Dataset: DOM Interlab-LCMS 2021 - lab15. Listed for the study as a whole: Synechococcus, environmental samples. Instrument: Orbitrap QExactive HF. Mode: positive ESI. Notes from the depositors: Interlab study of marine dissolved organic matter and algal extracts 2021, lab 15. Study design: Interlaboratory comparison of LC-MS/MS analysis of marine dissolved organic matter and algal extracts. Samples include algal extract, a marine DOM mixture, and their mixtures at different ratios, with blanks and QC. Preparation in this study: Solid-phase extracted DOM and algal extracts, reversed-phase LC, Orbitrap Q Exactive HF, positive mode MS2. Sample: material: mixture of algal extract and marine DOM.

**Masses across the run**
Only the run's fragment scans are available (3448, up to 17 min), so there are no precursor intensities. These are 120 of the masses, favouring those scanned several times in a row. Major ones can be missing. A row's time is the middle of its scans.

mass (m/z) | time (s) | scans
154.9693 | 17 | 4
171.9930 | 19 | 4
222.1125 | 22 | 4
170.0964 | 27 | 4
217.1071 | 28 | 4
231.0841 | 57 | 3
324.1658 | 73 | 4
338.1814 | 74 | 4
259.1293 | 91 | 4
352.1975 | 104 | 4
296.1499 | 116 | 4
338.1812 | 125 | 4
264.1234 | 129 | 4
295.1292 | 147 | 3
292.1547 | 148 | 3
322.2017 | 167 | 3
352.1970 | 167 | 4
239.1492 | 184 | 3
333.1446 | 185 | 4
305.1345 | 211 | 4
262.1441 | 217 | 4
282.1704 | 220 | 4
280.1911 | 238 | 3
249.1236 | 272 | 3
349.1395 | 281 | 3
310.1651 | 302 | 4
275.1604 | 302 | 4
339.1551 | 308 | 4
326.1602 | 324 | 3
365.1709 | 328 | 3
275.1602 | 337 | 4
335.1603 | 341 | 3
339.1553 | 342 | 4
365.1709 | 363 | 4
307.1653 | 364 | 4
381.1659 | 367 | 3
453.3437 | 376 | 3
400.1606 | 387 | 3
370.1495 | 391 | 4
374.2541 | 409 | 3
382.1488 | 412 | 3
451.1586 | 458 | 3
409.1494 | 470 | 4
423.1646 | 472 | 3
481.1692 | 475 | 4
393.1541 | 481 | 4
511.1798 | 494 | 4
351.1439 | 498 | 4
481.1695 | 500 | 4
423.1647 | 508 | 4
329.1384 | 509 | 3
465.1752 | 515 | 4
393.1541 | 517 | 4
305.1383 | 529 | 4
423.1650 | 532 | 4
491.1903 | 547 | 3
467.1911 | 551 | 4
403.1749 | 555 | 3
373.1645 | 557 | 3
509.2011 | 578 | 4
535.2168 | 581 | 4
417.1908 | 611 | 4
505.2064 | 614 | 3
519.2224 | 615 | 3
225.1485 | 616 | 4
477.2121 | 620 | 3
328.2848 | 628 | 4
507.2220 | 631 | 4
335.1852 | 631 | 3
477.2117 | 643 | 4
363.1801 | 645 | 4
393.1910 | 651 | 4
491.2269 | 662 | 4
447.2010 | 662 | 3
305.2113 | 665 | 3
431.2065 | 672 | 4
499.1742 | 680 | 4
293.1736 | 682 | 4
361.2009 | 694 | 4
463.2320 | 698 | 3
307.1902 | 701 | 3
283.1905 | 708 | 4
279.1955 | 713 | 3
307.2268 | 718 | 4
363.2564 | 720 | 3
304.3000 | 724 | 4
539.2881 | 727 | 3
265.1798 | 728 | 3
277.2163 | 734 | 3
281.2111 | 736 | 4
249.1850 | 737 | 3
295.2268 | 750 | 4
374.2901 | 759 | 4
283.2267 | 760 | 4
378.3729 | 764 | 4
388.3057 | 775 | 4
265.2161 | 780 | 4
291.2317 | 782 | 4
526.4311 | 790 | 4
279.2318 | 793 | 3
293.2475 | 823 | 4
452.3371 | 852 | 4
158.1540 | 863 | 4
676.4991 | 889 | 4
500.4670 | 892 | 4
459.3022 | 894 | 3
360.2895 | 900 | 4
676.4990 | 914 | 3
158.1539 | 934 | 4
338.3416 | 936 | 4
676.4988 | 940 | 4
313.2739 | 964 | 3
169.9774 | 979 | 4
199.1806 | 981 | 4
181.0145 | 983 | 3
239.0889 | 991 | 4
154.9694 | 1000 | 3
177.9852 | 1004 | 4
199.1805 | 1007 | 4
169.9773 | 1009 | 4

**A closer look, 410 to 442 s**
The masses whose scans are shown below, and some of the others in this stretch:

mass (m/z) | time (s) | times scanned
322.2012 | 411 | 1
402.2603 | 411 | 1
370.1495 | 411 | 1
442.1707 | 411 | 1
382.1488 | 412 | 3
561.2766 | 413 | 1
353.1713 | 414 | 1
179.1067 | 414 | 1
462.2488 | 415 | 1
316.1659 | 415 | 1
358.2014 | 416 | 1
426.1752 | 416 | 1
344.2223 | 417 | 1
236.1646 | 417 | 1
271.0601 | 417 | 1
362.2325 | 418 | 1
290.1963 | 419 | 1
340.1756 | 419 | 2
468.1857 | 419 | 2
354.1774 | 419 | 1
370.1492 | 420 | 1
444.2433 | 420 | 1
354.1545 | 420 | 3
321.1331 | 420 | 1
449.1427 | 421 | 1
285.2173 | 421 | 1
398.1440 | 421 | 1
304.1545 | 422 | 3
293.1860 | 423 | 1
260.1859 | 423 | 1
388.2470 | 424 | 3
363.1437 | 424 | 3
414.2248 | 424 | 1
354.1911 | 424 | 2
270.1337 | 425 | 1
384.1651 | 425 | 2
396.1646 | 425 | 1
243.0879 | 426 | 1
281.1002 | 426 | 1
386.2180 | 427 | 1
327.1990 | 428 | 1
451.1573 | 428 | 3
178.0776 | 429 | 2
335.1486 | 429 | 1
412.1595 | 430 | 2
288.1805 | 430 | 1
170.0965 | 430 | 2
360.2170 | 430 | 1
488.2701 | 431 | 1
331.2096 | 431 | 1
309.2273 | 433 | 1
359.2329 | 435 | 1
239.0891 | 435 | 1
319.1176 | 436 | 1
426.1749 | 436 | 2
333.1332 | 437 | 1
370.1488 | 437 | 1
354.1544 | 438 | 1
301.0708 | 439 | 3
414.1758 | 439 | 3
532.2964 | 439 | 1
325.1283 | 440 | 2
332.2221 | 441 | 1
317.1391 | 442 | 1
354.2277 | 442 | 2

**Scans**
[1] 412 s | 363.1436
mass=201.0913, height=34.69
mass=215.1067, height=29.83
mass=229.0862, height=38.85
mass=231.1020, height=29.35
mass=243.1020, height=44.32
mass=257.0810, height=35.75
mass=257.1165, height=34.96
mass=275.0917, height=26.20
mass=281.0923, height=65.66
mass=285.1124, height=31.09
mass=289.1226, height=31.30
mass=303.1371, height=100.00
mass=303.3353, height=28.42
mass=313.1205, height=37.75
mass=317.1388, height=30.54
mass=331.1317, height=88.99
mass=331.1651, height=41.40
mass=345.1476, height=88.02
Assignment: Ion C19H23O7+, likely [M+H]+ of C19H22O7; structure open.

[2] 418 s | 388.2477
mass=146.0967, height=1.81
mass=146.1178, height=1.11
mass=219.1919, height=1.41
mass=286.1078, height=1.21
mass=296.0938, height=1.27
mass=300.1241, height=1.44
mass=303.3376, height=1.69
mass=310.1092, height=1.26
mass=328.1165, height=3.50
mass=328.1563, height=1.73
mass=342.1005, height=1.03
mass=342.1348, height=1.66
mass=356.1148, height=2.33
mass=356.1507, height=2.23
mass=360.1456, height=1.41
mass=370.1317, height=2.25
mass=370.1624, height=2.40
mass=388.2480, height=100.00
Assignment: Small ions: 146.1178 C7H16NO2+, 146.0967 C10H12N+. Formula: undetermined. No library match.

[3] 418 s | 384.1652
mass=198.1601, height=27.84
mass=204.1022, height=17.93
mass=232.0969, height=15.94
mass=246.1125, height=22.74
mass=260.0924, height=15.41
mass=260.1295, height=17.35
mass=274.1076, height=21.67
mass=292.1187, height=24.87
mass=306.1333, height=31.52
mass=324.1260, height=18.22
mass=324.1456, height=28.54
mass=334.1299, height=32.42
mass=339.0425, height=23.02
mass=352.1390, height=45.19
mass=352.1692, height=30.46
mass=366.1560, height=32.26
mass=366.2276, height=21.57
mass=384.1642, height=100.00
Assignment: Tentative composition C18H26NO8+. Estimated probability 0.81.
Assigned peaks:
  384.1642 precursor
  366.1560 C18H24NO7+
  352.1390 C17H22NO7+
  334.1299 C17H20NO6+
  324.1456 C16H22NO6+
  306.1333 C16H20NO5+
  292.1187 C15H18NO5+
  274.1076 C15H16NO4+
  260.1295 C15H18NO3+
  246.1125 C14H16NO3+
  232.0969 C13H14NO3+
  204.1022 C12H14NO2+

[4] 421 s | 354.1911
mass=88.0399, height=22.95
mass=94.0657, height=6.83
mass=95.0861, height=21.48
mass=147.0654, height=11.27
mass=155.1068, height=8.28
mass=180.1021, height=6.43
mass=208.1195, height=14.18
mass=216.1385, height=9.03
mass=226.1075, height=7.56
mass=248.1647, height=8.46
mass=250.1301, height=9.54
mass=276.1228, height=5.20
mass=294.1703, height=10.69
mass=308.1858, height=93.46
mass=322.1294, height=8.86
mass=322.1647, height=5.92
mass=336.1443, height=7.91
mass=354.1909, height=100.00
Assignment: Ion C18H28NO6+, likely [M+H]+ of C18H27NO6; structure open. Estimated probability 0.88. Class: Carboxylic acids and derivatives.
Assigned peaks:
  354.1909 precursor
  322.1647 C17H24NO5+
  308.1858 C17H26NO4+
  294.1703 C16H24NO4+
  276.1228 C15H18NO4+
  248.1647 C15H22NO2+
  226.1075 C11H16NO4+
  216.1385 C14H18NO+
  180.1021 C10H14NO2+
  155.1068 C9H15O2+
  147.0654 C6H11O4+
  95.0861 C7H11+
  94.0657 C6H8N+
  88.0399 C3H6NO2+

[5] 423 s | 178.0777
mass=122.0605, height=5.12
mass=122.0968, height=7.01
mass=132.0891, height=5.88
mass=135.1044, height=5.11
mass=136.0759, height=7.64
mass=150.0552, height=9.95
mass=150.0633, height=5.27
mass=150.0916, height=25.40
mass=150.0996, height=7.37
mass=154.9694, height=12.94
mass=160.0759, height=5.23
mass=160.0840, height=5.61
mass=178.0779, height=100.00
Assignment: Formula: undetermined. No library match.

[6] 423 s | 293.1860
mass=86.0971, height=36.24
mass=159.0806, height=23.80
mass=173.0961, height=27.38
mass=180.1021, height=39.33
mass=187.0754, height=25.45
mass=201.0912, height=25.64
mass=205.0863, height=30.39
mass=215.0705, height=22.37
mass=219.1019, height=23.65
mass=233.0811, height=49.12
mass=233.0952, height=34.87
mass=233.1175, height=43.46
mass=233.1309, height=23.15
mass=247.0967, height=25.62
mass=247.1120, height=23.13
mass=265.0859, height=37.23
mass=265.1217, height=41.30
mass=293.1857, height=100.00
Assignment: Tentative composition C16H25N2O3+. Estimated probability 0.56.
Assigned peaks:
  293.1857 precursor
  233.1175 C14H17O3+
  219.1019 C13H15O3+
  205.0863 C12H13O3+
  201.0912 C13H13O2+
  180.1021 C10H14NO2+
  173.0961 C12H13O+
  159.0806 C11H11O+
  86.0971 C5H12N+

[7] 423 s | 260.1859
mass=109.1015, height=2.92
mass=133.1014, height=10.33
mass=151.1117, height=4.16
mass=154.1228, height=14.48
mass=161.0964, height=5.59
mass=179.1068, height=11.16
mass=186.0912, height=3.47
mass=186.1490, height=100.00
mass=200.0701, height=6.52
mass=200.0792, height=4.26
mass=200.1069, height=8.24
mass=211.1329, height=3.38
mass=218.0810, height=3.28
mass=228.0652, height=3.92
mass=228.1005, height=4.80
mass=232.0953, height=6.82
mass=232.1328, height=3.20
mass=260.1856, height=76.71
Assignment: The ion is C13H26NO4+. Estimated probability 0.99.
Assigned peaks:
  260.1856 precursor
  186.1490 C10H20NO2+
  179.1068 C11H15O2+
  161.0964 C11H13O+
  154.1228 C9H16NO+
  151.1117 C10H15O+
  133.1014 C10H13+

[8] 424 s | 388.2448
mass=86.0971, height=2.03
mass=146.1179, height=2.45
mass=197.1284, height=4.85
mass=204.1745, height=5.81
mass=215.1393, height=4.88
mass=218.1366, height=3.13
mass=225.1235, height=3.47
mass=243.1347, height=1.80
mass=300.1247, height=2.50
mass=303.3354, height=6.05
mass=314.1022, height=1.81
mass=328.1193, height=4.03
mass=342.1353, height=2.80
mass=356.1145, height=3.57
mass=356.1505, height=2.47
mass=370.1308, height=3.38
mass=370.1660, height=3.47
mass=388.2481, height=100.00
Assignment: Small ions: 146.1179 C7H16NO2+, 86.0971 C5H12N+. Possible markers: 86.0971 (leucine or isoleucine immonium). Formula: undetermined. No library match.

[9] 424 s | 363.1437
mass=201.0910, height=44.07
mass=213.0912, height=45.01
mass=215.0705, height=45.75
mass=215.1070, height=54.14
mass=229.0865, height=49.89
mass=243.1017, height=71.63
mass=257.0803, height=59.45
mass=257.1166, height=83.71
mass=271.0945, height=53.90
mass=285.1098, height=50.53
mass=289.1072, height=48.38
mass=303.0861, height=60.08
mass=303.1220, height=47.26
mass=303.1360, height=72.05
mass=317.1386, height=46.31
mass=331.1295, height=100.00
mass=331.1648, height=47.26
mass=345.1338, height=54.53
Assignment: Ion C19H23O7+, likely [M+H]+ of C19H22O7; structure open. Estimated probability 0.89.
Assigned peaks:
  345.1338 C19H21O6+
  317.1386 C18H21O5+
  303.0861 C16H15O6+
  289.1072 C16H17O5+
  257.0803 C15H13O4+
  243.1017 C15H15O3+
  229.0865 C14H13O3+
  215.1070 C14H15O2+
  215.0705 C13H11O3+
  213.0912 C14H13O2+
  201.0910 C13H13O2+

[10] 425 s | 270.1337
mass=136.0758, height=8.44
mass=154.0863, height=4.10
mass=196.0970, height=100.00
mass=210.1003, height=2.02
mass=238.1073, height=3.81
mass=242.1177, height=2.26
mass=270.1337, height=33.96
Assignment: The ion is C13H20NO5+. Estimated probability 1.00.
Assigned peaks:
  270.1337 precursor
  196.0970 C10H14NO3+
  154.0863 C8H12NO2+
  136.0758 C8H10NO+

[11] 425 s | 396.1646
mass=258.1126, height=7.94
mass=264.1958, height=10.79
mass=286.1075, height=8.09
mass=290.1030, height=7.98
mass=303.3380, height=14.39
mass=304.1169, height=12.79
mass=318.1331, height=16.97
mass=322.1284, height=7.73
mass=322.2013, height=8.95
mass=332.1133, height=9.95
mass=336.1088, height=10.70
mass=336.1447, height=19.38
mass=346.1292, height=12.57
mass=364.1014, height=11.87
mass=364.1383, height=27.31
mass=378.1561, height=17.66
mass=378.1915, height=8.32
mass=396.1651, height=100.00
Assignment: Neutral losses: CH4O to 364.1383, C2H4O2 to 336.1447. Tentative formulas, best first: C19H26NO8+ 0.89. Top candidate: [M+H]+ of C19H25NO8. Under C19H26NO8+: fragments: 378.1561 C19H24NO7+, 364.1383 C18H22NO7+, 346.1292 C18H20NO6+, 336.1447 C17H22NO6+, 336.1088 C16H18NO7+, 332.1133 C17H18NO6+, 322.1284 C16H20NO6+, 318.1331 C17H20NO5+, 290.1030 C15H16NO5+, 286.1075 C16H16NO4+, 264.1958 C16H26NO2+, 258.1126 C15H16NO3+. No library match.

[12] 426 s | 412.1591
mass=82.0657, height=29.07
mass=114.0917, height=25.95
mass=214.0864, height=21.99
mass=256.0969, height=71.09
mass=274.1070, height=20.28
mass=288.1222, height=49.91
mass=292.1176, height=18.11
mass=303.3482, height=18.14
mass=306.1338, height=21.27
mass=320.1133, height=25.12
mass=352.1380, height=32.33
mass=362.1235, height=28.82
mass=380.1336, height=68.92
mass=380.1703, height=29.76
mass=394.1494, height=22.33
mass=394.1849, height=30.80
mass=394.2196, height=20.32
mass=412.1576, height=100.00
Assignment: Tentative composition C18H23N5NaO5+. Estimated probability 0.57.
Assigned peaks:
  412.1576 precursor
  394.1494 C18H21N5NaO4+
  380.1336 C17H19N5NaO4+
  352.1380 C16H19N5NaO3+
  320.1133 C15H15N5NaO2+
  256.0969 C15H14NO3+
  214.0864 C13H12NO2+
  114.0917 C6H12NO+
  82.0657 C5H8N+

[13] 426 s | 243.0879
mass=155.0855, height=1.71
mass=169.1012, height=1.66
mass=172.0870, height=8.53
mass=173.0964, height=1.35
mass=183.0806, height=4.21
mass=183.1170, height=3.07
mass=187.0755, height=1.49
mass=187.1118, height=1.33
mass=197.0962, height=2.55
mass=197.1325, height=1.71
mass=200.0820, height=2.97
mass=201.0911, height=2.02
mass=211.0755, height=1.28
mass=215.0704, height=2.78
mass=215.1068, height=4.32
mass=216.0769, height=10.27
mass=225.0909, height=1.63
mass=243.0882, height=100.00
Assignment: Tentatively lumichrome, Cc1cc2nc3[nH]c(=O)[nH]c(=O)c3nc2cc1C (C12H10N4O2, [M+H]+).

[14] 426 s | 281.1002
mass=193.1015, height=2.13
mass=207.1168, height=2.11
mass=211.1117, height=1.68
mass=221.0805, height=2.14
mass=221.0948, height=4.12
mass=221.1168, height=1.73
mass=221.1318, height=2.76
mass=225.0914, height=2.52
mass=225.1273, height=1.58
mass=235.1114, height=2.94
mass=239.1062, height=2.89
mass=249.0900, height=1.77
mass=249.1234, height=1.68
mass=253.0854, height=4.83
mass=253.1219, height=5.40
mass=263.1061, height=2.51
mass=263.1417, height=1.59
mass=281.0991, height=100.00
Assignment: Neutral losses: C2H4O2 to 221.0805. Formula: undetermined. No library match.

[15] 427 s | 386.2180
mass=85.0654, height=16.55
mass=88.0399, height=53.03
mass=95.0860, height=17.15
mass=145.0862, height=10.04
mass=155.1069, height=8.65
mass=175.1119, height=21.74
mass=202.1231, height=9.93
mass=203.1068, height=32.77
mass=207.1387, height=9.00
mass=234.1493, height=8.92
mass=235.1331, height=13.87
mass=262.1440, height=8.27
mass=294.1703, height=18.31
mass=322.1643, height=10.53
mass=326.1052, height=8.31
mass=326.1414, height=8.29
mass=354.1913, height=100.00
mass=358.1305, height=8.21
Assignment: Ion C19H32NO7+, likely [M+H]+ of C19H31NO7; structure open. Estimated probability 0.75.
Assigned peaks:
  354.1913 C18H28NO6+
  322.1643 C17H24NO5+
  294.1703 C16H24NO4+
  235.1331 C14H19O3+
  234.1493 C14H20NO2+
  207.1387 C13H19O2+
  203.1068 C13H15O2+
  202.1231 C13H16NO+
  175.1119 C12H15O+
  155.1069 C9H15O2+
  145.0862 C7H13O3+
  95.0860 C7H11+
  88.0399 C3H6NO2+
  85.0654 C5H9O+

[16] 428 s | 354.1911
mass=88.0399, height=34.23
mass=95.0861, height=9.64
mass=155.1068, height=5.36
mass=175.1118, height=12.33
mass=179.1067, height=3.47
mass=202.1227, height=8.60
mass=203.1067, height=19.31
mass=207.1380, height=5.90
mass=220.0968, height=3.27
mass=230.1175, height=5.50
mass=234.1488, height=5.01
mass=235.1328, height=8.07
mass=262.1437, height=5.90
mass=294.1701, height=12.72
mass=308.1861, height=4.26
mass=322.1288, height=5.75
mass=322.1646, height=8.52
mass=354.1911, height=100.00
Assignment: The ion is C18H28NO6+. Estimated probability 0.98. Class: Carboxylic acids and derivatives.
Assigned peaks:
  354.1911 precursor
  322.1646 C17H24NO5+
  308.1861 C17H26NO4+
  294.1701 C16H24NO4+
  262.1437 C15H20NO3+
  235.1328 C14H19O3+
  234.1488 C14H20NO2+
  220.0968 C12H14NO3+
  207.1380 C13H19O2+
  203.1067 C13H15O2+
  202.1227 C13H16NO+
  179.1067 C11H15O2+
  175.1118 C12H15O+
  155.1068 C9H15O2+
  95.0861 C7H11+
  88.0399 C3H6NO2+

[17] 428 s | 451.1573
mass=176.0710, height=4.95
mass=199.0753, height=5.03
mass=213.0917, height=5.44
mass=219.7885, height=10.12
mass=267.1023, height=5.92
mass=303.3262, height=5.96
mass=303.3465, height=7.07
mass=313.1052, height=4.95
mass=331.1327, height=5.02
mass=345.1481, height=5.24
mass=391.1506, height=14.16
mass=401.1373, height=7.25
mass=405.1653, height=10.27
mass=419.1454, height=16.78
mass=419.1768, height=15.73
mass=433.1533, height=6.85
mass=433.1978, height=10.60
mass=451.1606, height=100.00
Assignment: Tentative composition C20H28NaO10+. This scan alone may not settle the call.

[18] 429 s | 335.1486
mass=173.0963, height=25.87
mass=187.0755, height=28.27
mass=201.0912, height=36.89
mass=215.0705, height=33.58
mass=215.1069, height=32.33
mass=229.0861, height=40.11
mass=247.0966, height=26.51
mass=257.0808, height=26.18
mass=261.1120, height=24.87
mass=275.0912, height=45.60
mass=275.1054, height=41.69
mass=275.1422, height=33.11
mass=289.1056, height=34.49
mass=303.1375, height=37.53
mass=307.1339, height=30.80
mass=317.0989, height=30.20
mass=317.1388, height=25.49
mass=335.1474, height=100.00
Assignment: The ion is C18H23O6+. Estimated probability 0.99.
Assigned peaks:
  335.1474 precursor
  317.1388 C18H21O5+
  275.0912 C15H15O5+
  261.1120 C15H17O4+
  257.0808 C15H13O4+
  247.0966 C14H15O4+
  229.0861 C14H13O3+
  215.1069 C14H15O2+
  215.0705 C13H11O3+
  201.0912 C13H13O2+
  187.0755 C12H11O2+
  173.0963 C12H13O+

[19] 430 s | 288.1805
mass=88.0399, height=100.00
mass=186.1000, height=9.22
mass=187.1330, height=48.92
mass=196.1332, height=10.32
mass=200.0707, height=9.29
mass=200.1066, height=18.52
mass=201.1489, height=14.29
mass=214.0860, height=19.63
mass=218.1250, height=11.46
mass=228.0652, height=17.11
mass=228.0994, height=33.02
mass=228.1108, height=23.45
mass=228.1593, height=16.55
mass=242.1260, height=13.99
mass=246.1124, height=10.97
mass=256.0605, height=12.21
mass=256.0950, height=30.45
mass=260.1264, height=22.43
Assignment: Tentative composition C14H26NO5+. Estimated probability 0.69.
Assigned peaks:
  228.1593 C12H22NO3+
  228.0994 C11H16O5+•
  201.1489 C11H21O3+
  200.1066 C13H14NO+
  196.1332 C11H18NO2+
  187.1330 C10H19O3+
  88.0399 C3H6NO2+

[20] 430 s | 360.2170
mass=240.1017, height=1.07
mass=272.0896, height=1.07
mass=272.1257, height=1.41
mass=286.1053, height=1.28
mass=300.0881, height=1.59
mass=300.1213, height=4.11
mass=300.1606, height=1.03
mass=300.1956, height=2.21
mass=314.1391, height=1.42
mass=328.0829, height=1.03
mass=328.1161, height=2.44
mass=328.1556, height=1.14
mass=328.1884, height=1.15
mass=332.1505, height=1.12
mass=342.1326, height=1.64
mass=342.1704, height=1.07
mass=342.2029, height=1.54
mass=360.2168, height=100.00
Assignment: Tentative composition C21H30NO4+.

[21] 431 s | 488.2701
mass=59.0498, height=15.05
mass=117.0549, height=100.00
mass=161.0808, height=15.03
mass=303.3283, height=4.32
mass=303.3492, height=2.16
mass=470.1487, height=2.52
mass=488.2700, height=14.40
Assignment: Ion C20H42NO12+, likely [M+NH4]+ of C20H38O12; structure open. Estimated probability 0.92. Class: Carboxylic acids and derivatives.
Candidates for C20H38O12 [M+NH4]+, with the chance of each:
  COC(=O)COCCOCCOCCOCCOCCOCCOCCOCC(=O)OC, p=46%
  O=C(O)CCOCCOCCOCCOCCOCCOCCOCCOCCC(=O)O, p=8%
  not listed, p=46%
Assigned peaks:
  488.2700 precursor
  161.0808 C7H13O4+
  117.0549 C5H9O3+
  59.0498 C3H7O+

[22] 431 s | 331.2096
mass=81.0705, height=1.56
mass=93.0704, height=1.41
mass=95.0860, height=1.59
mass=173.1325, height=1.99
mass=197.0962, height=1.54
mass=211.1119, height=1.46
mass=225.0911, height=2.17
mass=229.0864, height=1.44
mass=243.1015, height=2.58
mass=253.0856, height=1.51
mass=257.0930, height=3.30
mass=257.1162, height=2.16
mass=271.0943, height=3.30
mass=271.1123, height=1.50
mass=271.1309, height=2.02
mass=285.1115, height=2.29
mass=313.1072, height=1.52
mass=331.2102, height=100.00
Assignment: Tentative composition C13H27N6O4+. The call may need more than this one scan.

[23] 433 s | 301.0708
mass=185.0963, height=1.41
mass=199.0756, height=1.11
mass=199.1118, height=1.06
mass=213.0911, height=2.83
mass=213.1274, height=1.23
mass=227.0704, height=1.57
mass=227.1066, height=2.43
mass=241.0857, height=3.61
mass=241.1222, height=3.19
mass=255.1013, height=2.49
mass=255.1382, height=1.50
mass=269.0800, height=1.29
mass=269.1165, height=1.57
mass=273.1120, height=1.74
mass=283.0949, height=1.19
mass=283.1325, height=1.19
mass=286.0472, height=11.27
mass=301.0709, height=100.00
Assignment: The ion is C16H13O6+. Estimated probability 0.91.
Assigned peaks:
  301.0709 precursor
  286.0472 C15H10O6+•
  227.0704 C14H11O3+
  213.0911 C14H13O2+
  199.0756 C13H11O2+
  185.0963 C13H13O+

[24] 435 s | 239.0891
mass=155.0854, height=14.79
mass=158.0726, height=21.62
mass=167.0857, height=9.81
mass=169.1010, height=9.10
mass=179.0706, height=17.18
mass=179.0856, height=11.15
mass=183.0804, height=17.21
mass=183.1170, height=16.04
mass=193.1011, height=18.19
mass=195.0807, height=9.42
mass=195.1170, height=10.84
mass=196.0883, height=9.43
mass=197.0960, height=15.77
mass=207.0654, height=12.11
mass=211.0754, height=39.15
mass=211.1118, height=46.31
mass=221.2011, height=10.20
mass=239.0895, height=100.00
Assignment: Small ions: 155.0854 C12H11+. Formula: undetermined. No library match.

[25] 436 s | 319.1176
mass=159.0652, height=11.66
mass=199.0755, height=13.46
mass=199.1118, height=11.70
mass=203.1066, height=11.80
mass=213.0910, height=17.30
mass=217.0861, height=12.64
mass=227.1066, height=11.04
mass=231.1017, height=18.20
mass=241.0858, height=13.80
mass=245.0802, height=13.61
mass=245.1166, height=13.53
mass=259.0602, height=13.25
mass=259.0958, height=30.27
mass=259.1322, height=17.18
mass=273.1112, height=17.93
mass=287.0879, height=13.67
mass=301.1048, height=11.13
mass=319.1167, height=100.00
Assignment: The ion is C17H19O6+. Estimated probability 0.99.
Assigned peaks:
  319.1167 precursor
  259.0602 C14H11O5+
  241.0858 C15H13O3+
  231.1017 C14H15O3+
  227.1066 C15H15O2+
  217.0861 C13H13O3+
  213.0910 C14H13O2+
  203.1066 C13H15O2+
  199.1118 C14H15O+
  199.0755 C13H11O2+
  159.0652 C7H11O4+

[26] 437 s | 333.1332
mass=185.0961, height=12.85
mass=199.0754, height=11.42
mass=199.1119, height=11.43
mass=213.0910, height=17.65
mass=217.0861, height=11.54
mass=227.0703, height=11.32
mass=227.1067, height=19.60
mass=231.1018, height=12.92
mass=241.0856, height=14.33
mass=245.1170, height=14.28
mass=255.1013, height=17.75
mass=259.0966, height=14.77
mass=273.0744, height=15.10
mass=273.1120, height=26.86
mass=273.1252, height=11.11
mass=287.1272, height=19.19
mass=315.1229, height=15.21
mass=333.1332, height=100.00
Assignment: The ion is C18H21O6+. Estimated probability 0.99.
Assigned peaks:
  333.1332 precursor
  315.1229 C18H19O5+
  287.1272 C17H19O4+
  273.1120 C16H17O4+
  259.0966 C15H15O4+
  255.1013 C16H15O3+
  245.1170 C15H17O3+
  241.0856 C15H13O3+
  231.1018 C14H15O3+
  227.1067 C15H15O2+
  227.0703 C14H11O3+
  217.0861 C13H13O3+
  213.0910 C14H13O2+
  199.1119 C14H15O+
  199.0754 C13H11O2+
  185.0961 C13H13O+

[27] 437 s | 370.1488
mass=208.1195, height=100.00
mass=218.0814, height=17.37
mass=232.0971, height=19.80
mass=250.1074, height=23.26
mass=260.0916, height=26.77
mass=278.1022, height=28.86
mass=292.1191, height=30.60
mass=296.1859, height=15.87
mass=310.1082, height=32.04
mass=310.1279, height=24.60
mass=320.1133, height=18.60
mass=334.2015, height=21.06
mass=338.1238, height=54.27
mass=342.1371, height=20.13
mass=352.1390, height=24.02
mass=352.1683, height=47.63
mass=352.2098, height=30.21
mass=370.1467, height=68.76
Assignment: Neutral losses: H2O to 352.1390, CH4O to 338.1238, C2H4O2 to 310.1279. Formula: undetermined. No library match.

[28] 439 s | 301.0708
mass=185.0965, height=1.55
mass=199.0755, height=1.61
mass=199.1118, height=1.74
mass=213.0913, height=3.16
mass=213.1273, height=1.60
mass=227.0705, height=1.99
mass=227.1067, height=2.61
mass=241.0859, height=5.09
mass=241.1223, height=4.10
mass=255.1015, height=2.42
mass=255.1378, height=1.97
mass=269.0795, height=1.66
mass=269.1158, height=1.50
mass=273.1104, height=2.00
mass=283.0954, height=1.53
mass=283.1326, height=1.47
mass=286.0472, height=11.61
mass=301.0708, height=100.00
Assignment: The ion is C16H13O6+. Estimated probability 0.91.
Assigned peaks:
  301.0708 precursor
  286.0472 C15H10O6+•
  227.0705 C14H11O3+
  213.0913 C14H13O2+
  199.0755 C13H11O2+
  185.0965 C13H13O+

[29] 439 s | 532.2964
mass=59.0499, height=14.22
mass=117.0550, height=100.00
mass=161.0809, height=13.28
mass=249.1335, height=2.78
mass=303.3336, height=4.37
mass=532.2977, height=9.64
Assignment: [M+NH4]+ of C22H42O13, probably COC(=O)COCCOCCOCCOCCOCCOCCOCCOCCOCC(=O)OC. Estimated probability 0.74. Class: Carboxylic acids and derivatives.
Candidates for C22H42O13 [M+NH4]+, with the chance of each:
  COC(=O)COCCOCCOCCOCCOCCOCCOCCOCCOCC(=O)OC, p=74%
  O=C(O)CCOCCOCCOCCOCCOCCOCCOCCOCCOCCC(=O)O, p=3%
  not listed, p=23%
Assigned peaks:
  532.2977 precursor
  161.0809 C7H13O4+
  117.0550 C5H9O3+
  59.0499 C3H7O+

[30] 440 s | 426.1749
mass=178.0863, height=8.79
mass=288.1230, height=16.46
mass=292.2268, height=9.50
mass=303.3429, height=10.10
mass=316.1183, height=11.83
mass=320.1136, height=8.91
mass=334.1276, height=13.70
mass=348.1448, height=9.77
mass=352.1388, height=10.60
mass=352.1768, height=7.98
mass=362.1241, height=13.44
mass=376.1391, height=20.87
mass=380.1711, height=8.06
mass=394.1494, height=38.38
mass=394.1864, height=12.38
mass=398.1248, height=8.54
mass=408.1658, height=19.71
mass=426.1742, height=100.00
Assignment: Tentative composition C20H28NO9+. Estimated probability 0.54.
Assigned peaks:
  426.1742 precursor
  408.1658 C20H26NO8+
  394.1494 C19H24NO8+
  380.1711 C19H26NO7+
  376.1391 C19H22NO7+
  362.1241 C18H20NO7+
  352.1768 C18H26NO6+
  352.1388 C17H22NO7+
  348.1448 C18H22NO6+
  334.1276 C14H22O9+•
  320.1136 C16H18NO6+
  316.1183 C17H18NO5+
  288.1230 C16H18NO4+
  178.0863 C10H12NO2+

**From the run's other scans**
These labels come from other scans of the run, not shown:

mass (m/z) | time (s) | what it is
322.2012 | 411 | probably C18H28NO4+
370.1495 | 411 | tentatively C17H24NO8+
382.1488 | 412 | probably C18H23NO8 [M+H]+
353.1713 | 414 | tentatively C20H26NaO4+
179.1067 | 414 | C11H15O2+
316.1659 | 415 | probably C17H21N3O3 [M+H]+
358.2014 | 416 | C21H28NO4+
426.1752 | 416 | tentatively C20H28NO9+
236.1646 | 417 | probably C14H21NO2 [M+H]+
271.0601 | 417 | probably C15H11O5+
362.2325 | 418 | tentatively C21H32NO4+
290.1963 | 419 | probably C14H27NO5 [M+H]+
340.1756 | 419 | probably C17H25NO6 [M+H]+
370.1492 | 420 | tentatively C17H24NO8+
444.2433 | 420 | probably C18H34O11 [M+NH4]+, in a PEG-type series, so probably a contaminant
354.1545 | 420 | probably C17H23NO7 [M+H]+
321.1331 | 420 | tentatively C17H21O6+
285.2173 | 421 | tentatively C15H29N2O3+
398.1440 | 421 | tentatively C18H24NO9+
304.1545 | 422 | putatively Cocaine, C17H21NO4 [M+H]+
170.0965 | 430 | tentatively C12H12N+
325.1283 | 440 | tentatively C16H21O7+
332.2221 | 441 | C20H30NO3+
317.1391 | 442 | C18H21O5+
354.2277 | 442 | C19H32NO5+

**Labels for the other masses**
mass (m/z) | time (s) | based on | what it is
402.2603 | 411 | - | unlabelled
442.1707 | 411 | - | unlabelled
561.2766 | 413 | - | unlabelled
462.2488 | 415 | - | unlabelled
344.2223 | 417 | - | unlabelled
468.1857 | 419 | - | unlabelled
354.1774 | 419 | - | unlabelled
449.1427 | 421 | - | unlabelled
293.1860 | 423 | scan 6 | tentatively C16H25N2O3+
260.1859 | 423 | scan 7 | C13H26NO4+
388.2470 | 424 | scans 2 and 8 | unlabelled
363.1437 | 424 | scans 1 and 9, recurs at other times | probably C19H22O7 [M+H]+ (perhaps background, or a peak's tail)
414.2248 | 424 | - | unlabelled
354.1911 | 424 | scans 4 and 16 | probably C18H27NO6 [M+H]+
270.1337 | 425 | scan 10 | C13H20NO5+
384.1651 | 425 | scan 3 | tentatively C18H26NO8+
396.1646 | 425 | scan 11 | unlabelled
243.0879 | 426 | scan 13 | tentatively lumichrome, C12H10N4O2 [M+H]+
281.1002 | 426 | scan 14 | unlabelled
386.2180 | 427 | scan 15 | probably C19H31NO7 [M+H]+
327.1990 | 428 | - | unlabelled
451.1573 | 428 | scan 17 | tentatively C20H28NaO10+
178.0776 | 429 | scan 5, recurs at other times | unlabelled (perhaps background, or a peak's tail)
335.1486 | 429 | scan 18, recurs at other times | C18H23O6+ (perhaps background, or a peak's tail)
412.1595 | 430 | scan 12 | tentatively C18H23N5NaO5+
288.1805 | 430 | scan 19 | tentatively C14H26NO5+
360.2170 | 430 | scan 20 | tentatively C21H30NO4+
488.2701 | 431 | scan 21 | probably C20H38O12 [M+NH4]+, in a PEG-type series, so probably a contaminant
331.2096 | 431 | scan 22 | tentatively C13H27N6O4+
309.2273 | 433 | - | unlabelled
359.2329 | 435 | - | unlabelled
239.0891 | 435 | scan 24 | unlabelled
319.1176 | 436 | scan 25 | C17H19O6+
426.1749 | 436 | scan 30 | tentatively C20H28NO9+
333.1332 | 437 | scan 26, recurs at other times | C18H21O6+ (perhaps background, or a peak's tail)
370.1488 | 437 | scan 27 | unlabelled
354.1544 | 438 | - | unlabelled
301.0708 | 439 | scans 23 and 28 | C16H13O6+
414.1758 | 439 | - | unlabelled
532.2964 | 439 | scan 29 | likely COC(=O)COCCOCCOCCOCCOCCOCCOCCOCCOCC(=O)OC, C22H42O13 [M+NH4]+, usually a lab contaminant